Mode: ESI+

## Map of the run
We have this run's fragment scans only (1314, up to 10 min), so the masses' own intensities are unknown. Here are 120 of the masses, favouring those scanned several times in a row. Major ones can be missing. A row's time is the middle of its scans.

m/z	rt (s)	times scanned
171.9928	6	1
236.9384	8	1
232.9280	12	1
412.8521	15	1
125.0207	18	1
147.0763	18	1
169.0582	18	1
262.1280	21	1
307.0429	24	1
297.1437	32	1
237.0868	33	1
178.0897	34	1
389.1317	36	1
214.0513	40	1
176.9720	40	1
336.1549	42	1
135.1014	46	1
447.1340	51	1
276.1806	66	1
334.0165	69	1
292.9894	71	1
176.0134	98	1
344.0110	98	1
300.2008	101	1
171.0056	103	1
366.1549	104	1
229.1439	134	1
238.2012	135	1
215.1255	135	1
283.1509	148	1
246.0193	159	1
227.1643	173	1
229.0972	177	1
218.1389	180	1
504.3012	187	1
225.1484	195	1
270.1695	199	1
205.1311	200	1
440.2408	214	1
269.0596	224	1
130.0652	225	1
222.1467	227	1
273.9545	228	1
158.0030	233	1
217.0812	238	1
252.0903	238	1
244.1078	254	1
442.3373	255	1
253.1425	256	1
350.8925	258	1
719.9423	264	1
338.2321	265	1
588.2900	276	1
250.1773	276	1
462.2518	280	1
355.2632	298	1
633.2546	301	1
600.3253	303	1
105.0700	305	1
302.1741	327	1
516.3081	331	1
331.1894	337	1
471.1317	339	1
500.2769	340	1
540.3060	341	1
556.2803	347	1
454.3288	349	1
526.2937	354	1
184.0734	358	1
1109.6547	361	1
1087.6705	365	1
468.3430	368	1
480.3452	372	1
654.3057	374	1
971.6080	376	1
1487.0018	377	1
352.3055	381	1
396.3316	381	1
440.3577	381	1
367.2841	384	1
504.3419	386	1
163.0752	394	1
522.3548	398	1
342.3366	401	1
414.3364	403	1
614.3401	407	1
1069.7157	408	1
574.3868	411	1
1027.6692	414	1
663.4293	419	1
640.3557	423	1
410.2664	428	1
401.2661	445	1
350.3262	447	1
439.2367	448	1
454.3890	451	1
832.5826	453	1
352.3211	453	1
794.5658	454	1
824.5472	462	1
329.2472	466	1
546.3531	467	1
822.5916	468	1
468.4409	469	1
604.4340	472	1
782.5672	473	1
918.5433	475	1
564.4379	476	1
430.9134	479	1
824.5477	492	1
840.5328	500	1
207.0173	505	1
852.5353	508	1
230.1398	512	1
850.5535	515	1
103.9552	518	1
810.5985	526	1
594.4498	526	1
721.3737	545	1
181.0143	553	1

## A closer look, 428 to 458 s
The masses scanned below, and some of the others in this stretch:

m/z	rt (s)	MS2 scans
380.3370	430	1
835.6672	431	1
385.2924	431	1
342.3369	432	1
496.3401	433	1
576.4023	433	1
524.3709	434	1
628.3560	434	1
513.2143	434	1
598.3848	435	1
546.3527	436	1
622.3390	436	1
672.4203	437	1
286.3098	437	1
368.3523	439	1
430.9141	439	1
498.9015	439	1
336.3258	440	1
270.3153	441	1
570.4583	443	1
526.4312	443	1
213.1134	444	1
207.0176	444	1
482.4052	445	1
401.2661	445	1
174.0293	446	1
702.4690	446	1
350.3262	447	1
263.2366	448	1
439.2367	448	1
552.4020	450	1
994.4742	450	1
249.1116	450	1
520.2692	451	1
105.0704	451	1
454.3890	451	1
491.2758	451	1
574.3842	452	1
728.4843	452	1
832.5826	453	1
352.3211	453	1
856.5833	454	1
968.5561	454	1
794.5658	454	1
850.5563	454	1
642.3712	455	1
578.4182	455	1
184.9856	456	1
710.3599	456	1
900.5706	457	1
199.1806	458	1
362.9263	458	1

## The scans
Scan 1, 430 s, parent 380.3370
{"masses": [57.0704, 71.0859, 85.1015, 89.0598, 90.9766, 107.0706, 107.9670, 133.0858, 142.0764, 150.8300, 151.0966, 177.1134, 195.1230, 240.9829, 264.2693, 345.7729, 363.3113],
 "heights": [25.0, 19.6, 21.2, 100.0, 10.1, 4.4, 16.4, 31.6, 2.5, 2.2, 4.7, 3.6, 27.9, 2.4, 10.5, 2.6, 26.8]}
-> Tentatively 3,6,9,12-Tetraoxatetracosan-1-ol, CCCCCCCCCCCCOCCOCCOCCOCCO or a related isomer (C20H42O5, [M+NH4]+). (p = 0.65).
Peaks:
- 57.0704 C4H9+
- 71.0859 C5H11+
- 85.1015 C6H13+
- 107.0706 C4H11O3+
- 151.0966 C6H15O4+
- 195.1230 C8H19O5+
- 264.2693 C18H34N+
- 363.3113 C20H43O5+ (loss of NH3)

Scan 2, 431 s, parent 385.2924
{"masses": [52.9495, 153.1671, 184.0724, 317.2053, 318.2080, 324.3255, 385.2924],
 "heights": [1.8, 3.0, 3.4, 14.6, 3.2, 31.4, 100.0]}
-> Appears at about the same time as scan 1, and together they fit one molecule, C20H42O5, as [M+NH4]+ there and [M+Na]+ here. That would make the ion C20H42NaO5+.

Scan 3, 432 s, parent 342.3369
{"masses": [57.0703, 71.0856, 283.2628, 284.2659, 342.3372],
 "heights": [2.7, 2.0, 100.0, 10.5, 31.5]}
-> Tentatively hexadecanoylcholine, CCCCCCCCCCCCCCCC(=O)OCC[N+](C)(C)C or a related isomer (C21H44NO2, [M]+). (p = 0.67).
Peaks:
- 283.2628 C18H35O2+ (loss of C3H9N)
- 342.3372 C21H44NO2+ (precursor)

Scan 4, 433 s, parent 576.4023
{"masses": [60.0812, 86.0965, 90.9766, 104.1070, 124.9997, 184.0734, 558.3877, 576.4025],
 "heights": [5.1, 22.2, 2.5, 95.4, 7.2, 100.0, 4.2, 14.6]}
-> LPC 22:2, C30H58NO7P, [M+H]+; lysophosphatidylcholine by its class-specific fragments.
Peaks:
- 60.0812 C3H10N+
- 86.0965 C5H12N+
- 104.1070 C5H14NO+
- 124.9997 C2H6O4P+
- 184.0734 C5H15NO4P+
- 576.4025 C30H59NO7P+ (precursor)

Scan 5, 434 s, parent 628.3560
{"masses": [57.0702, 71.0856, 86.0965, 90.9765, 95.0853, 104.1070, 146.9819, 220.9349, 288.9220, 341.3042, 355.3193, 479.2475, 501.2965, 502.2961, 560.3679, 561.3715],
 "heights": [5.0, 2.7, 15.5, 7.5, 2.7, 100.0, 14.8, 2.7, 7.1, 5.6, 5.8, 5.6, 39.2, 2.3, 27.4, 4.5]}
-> Low-mass fragments fit 104.1070 C5H14NO+, 86.0965 C5H12N+. Commonly read as 104.1070 (choline), 86.0965 (leucine or isoleucine immonium), though other structures fit. No formula scored well. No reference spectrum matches.

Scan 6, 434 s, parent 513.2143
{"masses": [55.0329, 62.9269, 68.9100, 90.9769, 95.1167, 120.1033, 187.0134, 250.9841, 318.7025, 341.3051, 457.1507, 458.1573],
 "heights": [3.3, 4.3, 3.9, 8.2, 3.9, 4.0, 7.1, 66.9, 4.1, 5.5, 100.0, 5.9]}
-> Ion C23H40NaO7P2+, likely [M+Na]+ of C23H40O7P2; structure open. This ion alone may not settle the call. (p = 0.72).
Peaks:
- 187.0134 C5H9NaO4P+
- 250.9841 C5H10NaO6P2+
- 457.1507 C19H32NaO7P2+ (loss of C4H8)

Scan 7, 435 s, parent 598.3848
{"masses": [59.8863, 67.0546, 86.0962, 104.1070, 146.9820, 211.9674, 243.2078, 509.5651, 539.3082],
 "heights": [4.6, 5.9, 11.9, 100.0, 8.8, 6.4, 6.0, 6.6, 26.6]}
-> Appears at about the same time as scan 4, and the two masses fit one molecule, C30H58NO7P, as [M+H]+ there and [M+Na]+ here. Likely the lipid PC O-22:2 (C30H58NO7P, [M+Na]+). (p = 0.86).
Peaks:
- 67.0546 C5H7+
- 86.0962 C5H12N+
- 104.1070 C5H14NO+
- 146.9820 C2H5NaO4P+

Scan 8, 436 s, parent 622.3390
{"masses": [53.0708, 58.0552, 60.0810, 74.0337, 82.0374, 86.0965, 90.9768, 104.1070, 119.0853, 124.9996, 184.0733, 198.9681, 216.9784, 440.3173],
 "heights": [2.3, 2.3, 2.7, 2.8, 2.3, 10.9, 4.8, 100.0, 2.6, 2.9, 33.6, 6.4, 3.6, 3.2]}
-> Low-mass fragments fit 104.1070 C5H14NO+, 86.0965 C5H12N+. Commonly read as 104.1070 (choline), though other structures fit. No formula scored well. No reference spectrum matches.

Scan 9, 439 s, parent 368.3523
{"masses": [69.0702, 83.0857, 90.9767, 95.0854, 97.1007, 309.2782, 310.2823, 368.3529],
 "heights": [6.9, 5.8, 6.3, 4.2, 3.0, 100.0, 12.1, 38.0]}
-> A weak lead: FA 18:1 ester of choline, C23H46NO2, [M]+. (p = 0.64).
Peaks:
- 69.0702 C5H9+
- 83.0857 C6H11+
- 95.0854 C7H11+
- 309.2782 C20H37O2+ (loss of C3H9N)
- 368.3529 C23H46NO2+ (precursor)

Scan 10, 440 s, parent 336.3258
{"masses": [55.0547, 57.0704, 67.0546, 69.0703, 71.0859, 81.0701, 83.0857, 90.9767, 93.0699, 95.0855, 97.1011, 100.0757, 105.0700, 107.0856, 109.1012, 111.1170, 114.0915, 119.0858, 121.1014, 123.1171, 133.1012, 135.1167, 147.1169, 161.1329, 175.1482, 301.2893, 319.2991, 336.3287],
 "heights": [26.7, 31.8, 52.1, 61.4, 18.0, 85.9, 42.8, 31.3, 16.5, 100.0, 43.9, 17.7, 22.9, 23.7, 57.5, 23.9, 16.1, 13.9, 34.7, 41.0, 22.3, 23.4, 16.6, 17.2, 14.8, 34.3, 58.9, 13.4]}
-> A weak lead: FA 22:2 amide, C22H41NO, [M+H]+. (p = 0.91).
Peaks:
- 55.0547 C4H7+
- 57.0704 C4H9+
- 67.0546 C5H7+
- 69.0703 C5H9+
- 71.0859 C5H11+
- 81.0701 C6H9+
- 83.0857 C6H11+
- 93.0699 C7H9+
- 95.0855 C7H11+
- 97.1011 C7H13+
- 100.0757 C5H10NO+
- 105.0700 C8H9+
- 107.0856 C8H11+
- 109.1012 C8H13+
- 111.1170 C8H15+
- 114.0915 C6H12NO+
- 119.0858 C9H11+
- 121.1014 C9H13+
- 123.1171 C9H15+
- 133.1012 C10H13+
- 135.1167 C10H15+
- 147.1169 C11H15+
- 161.1329 C12H17+
- 175.1482 C13H19+
- 301.2893 C22H37+ (loss of H2O + NH3)
- 319.2991 C22H39O+ (loss of NH3)
- 336.3287 C22H42NO+ (precursor)

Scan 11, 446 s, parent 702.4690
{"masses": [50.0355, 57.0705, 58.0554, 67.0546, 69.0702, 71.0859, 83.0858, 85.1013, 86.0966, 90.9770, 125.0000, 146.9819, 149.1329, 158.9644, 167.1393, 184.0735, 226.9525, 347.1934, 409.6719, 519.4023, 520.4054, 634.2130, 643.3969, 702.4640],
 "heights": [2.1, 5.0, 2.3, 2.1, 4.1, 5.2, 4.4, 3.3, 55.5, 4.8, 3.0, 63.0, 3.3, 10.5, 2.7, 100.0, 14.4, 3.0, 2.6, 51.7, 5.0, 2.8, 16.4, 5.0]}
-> Losses from the precursor: C3H9N to 643.3969. Low-mass fragments fit 86.0966 C5H12N+, 71.0859 C5H11+, 57.0705 C4H9+. No formula scored well. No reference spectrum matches.

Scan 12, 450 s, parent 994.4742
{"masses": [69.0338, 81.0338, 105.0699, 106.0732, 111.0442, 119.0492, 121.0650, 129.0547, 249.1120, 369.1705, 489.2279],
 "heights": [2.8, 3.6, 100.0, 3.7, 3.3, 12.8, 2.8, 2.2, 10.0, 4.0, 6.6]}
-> Best ion formula, uncertain: C60H68NO12+. This ion alone may not settle the call. (p = 0.59).
Peaks:
- 105.0699 C8H9+
- 119.0492 C8H7O+
- 249.1120 C14H17O4+
- 489.2279 C30H33O6+

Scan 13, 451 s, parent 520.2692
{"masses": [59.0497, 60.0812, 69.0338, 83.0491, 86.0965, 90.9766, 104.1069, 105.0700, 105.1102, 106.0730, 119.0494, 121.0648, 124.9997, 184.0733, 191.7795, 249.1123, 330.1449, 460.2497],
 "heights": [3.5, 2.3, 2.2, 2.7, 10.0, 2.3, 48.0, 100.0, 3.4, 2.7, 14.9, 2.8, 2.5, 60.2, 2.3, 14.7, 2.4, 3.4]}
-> Formula candidates: C31H38NO6+ 0.83; C26H43NNaO6S+ 0.10. If C31H38NO6+: peaks explained: 249.1123 C14H17O4+, 119.0494 C8H7O+, 105.0700 C8H9+, 104.1069 C5H14NO+, 86.0965 C5H12N+. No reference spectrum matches.

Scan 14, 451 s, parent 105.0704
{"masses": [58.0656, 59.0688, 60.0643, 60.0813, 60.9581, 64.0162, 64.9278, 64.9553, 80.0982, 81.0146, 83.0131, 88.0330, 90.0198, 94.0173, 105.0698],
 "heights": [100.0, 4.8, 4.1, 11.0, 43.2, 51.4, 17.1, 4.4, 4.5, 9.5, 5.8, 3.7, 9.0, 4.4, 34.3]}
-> No formula scored well. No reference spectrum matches.

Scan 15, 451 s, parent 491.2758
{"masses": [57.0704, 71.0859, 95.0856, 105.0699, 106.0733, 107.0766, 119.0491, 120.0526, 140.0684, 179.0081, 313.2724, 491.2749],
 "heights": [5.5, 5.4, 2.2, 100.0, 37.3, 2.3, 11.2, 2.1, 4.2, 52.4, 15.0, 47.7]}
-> Low-mass fragments fit 105.0699 C8H9+, 71.0859 C5H11+, 57.0704 C4H9+. No formula scored well. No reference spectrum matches.

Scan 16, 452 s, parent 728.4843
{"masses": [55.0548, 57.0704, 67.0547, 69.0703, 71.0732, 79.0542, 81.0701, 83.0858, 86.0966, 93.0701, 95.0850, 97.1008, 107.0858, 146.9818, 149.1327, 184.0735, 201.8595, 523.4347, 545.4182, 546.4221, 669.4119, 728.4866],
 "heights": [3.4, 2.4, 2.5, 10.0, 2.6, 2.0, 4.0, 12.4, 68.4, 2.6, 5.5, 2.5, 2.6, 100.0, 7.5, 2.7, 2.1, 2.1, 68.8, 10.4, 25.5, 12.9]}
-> Best ion formula, uncertain: C37H72NNaO9P+. (p = 0.50).
Peaks:
- 69.0703 C5H9+
- 83.0858 C6H11+
- 86.0966 C5H12N+
- 95.0850 C7H11+
- 146.9818 C2H5NaO4P+
- 149.1327 C11H17+
- 669.4119 C34H63NaO9P+ (loss of C3H9N)
- 728.4866 C37H72NNaO9P+ (precursor)

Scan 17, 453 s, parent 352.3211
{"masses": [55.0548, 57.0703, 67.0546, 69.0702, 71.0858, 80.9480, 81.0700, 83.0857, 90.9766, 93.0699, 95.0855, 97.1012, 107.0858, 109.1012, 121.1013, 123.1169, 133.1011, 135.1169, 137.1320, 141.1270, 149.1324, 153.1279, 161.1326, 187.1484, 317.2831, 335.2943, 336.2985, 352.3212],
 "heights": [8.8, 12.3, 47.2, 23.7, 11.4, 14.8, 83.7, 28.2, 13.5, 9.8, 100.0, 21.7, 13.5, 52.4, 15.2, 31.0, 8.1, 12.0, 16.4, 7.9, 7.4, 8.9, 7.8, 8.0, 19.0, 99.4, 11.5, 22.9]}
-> A weak lead: FA 22:3, C22H38O2, [M+NH4]+. (p = 0.54).
Peaks:
- 55.0548 C4H7+
- 57.0703 C4H9+
- 67.0546 C5H7+
- 69.0702 C5H9+
- 71.0858 C5H11+
- 81.0700 C6H9+
- 83.0857 C6H11+
- 93.0699 C7H9+
- 95.0855 C7H11+
- 97.1012 C7H13+
- 107.0858 C8H11+
- 109.1012 C8H13+
- 121.1013 C9H13+
- 123.1169 C9H15+
- 133.1011 C10H13+
- 135.1169 C10H15+
- 137.1320 C10H17+
- 141.1270 C9H17O+
- 149.1324 C11H17+
- 153.1279 C10H17O+
- 161.1326 C12H17+
- 187.1484 C14H19+
- 317.2831 C22H37O+ (loss of H2O + NH3)
- 335.2943 C22H39O2+ (loss of NH3)
- 352.3212 C22H42NO2+ (precursor)

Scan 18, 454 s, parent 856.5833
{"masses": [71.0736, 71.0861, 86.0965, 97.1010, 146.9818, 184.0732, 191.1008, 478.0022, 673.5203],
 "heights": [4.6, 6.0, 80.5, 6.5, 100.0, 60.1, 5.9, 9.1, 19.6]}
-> Likely the lipid PC 40:6 (C48H84NO8P, [M+Na]+). (p = 0.88).
Peaks:
- 71.0861 C5H11+
- 86.0965 C5H12N+
- 97.1010 C7H13+
- 146.9818 C2H5NaO4P+
- 673.5203 C45H69O4+

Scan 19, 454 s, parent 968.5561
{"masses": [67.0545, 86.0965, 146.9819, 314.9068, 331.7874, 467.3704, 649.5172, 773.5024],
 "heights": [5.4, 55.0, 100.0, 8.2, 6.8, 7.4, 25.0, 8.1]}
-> Low-mass fragments fit 86.0965 C5H12N+, 67.0545 C5H7+. Commonly read as 86.0965 (leucine or isoleucine immonium), though other structures fit. No formula scored well. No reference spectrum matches.

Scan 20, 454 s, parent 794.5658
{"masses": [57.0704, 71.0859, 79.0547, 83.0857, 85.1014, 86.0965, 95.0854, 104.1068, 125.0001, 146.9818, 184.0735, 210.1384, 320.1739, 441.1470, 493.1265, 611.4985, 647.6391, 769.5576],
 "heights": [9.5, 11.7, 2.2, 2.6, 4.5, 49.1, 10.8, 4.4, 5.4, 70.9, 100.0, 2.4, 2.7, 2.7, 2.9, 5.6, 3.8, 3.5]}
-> Best ion formula, uncertain: C45H81NO8P+.
Peaks:
- 57.0704 C4H9+
- 71.0859 C5H11+
- 85.1014 C6H13+
- 86.0965 C5H12N+
- 95.0854 C7H11+
- 104.1068 C5H14NO+
- 125.0001 C2H6O4P+
- 184.0735 C5H15NO4P+

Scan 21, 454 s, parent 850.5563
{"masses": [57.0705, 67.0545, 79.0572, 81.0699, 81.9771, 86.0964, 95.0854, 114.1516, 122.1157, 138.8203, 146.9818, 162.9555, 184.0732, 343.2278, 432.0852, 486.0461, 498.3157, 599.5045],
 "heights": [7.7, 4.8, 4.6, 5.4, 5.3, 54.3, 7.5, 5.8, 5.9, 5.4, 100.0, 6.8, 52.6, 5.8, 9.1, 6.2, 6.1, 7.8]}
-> Low-mass fragments fit 95.0854 C7H11+, 86.0964 C5H12N+, 81.0699 C6H9+, 57.0705 C4H9+. No formula scored well. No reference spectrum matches.

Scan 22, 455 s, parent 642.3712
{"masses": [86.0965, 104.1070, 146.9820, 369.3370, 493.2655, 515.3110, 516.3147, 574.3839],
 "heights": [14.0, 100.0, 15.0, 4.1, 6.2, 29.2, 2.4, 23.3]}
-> Low-mass fragments fit 104.1070 C5H14NO+, 86.0965 C5H12N+. Commonly read as 104.1070 (choline), though other structures fit. No formula scored well. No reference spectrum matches.

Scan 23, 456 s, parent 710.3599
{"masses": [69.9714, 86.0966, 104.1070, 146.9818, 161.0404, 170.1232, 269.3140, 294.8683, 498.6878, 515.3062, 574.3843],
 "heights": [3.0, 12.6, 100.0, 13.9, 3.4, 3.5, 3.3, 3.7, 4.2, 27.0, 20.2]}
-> Low-mass fragments fit 104.1070 C5H14NO+, 86.0966 C5H12N+. Commonly read as 104.1070 (choline), though other structures fit. No formula scored well. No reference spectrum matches.

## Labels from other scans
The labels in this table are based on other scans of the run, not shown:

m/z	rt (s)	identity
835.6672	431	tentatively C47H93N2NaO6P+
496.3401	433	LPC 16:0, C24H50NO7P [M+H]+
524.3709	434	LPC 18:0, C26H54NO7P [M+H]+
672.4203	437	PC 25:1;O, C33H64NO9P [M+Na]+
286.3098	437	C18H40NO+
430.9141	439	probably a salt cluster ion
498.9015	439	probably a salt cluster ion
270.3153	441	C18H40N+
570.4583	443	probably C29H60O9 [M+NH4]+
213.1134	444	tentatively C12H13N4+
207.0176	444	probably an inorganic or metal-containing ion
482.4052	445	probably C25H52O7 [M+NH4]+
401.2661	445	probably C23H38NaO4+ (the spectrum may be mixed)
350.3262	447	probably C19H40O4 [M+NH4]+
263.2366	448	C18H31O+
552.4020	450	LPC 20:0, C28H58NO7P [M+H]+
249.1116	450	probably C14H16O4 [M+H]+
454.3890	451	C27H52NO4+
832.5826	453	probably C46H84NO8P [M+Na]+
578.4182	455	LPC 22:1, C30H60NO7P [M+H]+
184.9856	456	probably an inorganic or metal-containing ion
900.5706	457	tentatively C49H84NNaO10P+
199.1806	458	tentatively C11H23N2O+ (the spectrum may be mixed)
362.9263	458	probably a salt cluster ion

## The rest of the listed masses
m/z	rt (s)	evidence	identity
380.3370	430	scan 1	tentatively 3,6,9,12-Tetraoxatetracosan-1-ol or an isomer, C20H42O5 [M+NH4]+, usually a lab contaminant
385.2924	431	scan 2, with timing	probably [M+Na]+ of the molecule that gives 380.3370 (tentatively 3,6,9,12-Tetraoxatetracosan-1-ol or an isomer), usually a lab contaminant
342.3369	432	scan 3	tentatively hexadecanoylcholine or an isomer, C21H44NO2 [M]+
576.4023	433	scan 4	LPC 22:2, C30H58NO7P [M+H]+
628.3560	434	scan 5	unlabelled
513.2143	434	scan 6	probably C23H40O7P2 [M+Na]+
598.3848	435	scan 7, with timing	probably [M+Na]+ of the molecule that gives 576.4023 (LPC 22:2)
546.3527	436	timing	probably [M+Na]+ of the molecule that gives 524.3709 (LPC 18:0)
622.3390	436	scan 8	unlabelled
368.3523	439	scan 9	tentatively FA 18:1 ester of choline, C23H46NO2 [M]+
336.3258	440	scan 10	tentatively FA 22:2 amide, C22H41NO [M+H]+, usually a lab contaminant
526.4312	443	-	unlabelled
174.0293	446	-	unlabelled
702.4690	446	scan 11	unlabelled
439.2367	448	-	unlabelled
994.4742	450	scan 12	tentatively C60H68NO12+
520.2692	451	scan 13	unlabelled
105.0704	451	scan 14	unlabelled
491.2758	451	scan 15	unlabelled
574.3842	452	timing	probably [M+Na]+ of the molecule that gives 552.4020 (LPC 20:0)
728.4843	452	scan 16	tentatively C37H72NNaO9P+
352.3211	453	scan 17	tentatively FA 22:3, C22H38O2 [M+NH4]+
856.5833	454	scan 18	likely PC 40:6, C48H84NO8P [M+Na]+
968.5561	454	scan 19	unlabelled
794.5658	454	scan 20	tentatively C45H81NO8P+
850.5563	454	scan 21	unlabelled
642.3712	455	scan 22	unlabelled
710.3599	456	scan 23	unlabelled

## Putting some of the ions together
- At 430 s, 2 masses probably come from one molecule, tentatively 3,6,9,12-Tetraoxatetracosan-1-ol or an isomer (C20H42O5), usually a lab contaminant: 380.3370 [M+NH4]+ and 385.2924 [M+Na]+.
- At 433 s, 2 masses probably come from one molecule, LPC 22:2 (C30H58NO7P): 576.4023 [M+H]+ and 598.3848 [M+Na]+.
- At 434 s, 2 masses probably come from one molecule, LPC 18:0 (C26H54NO7P): 524.3709 [M+H]+ and 546.3527 [M+Na]+.
- At 450 s, 2 masses probably come from one molecule, LPC 20:0 (C28H58NO7P): 552.4020 [M+H]+ and 574.3842 [M+Na]+.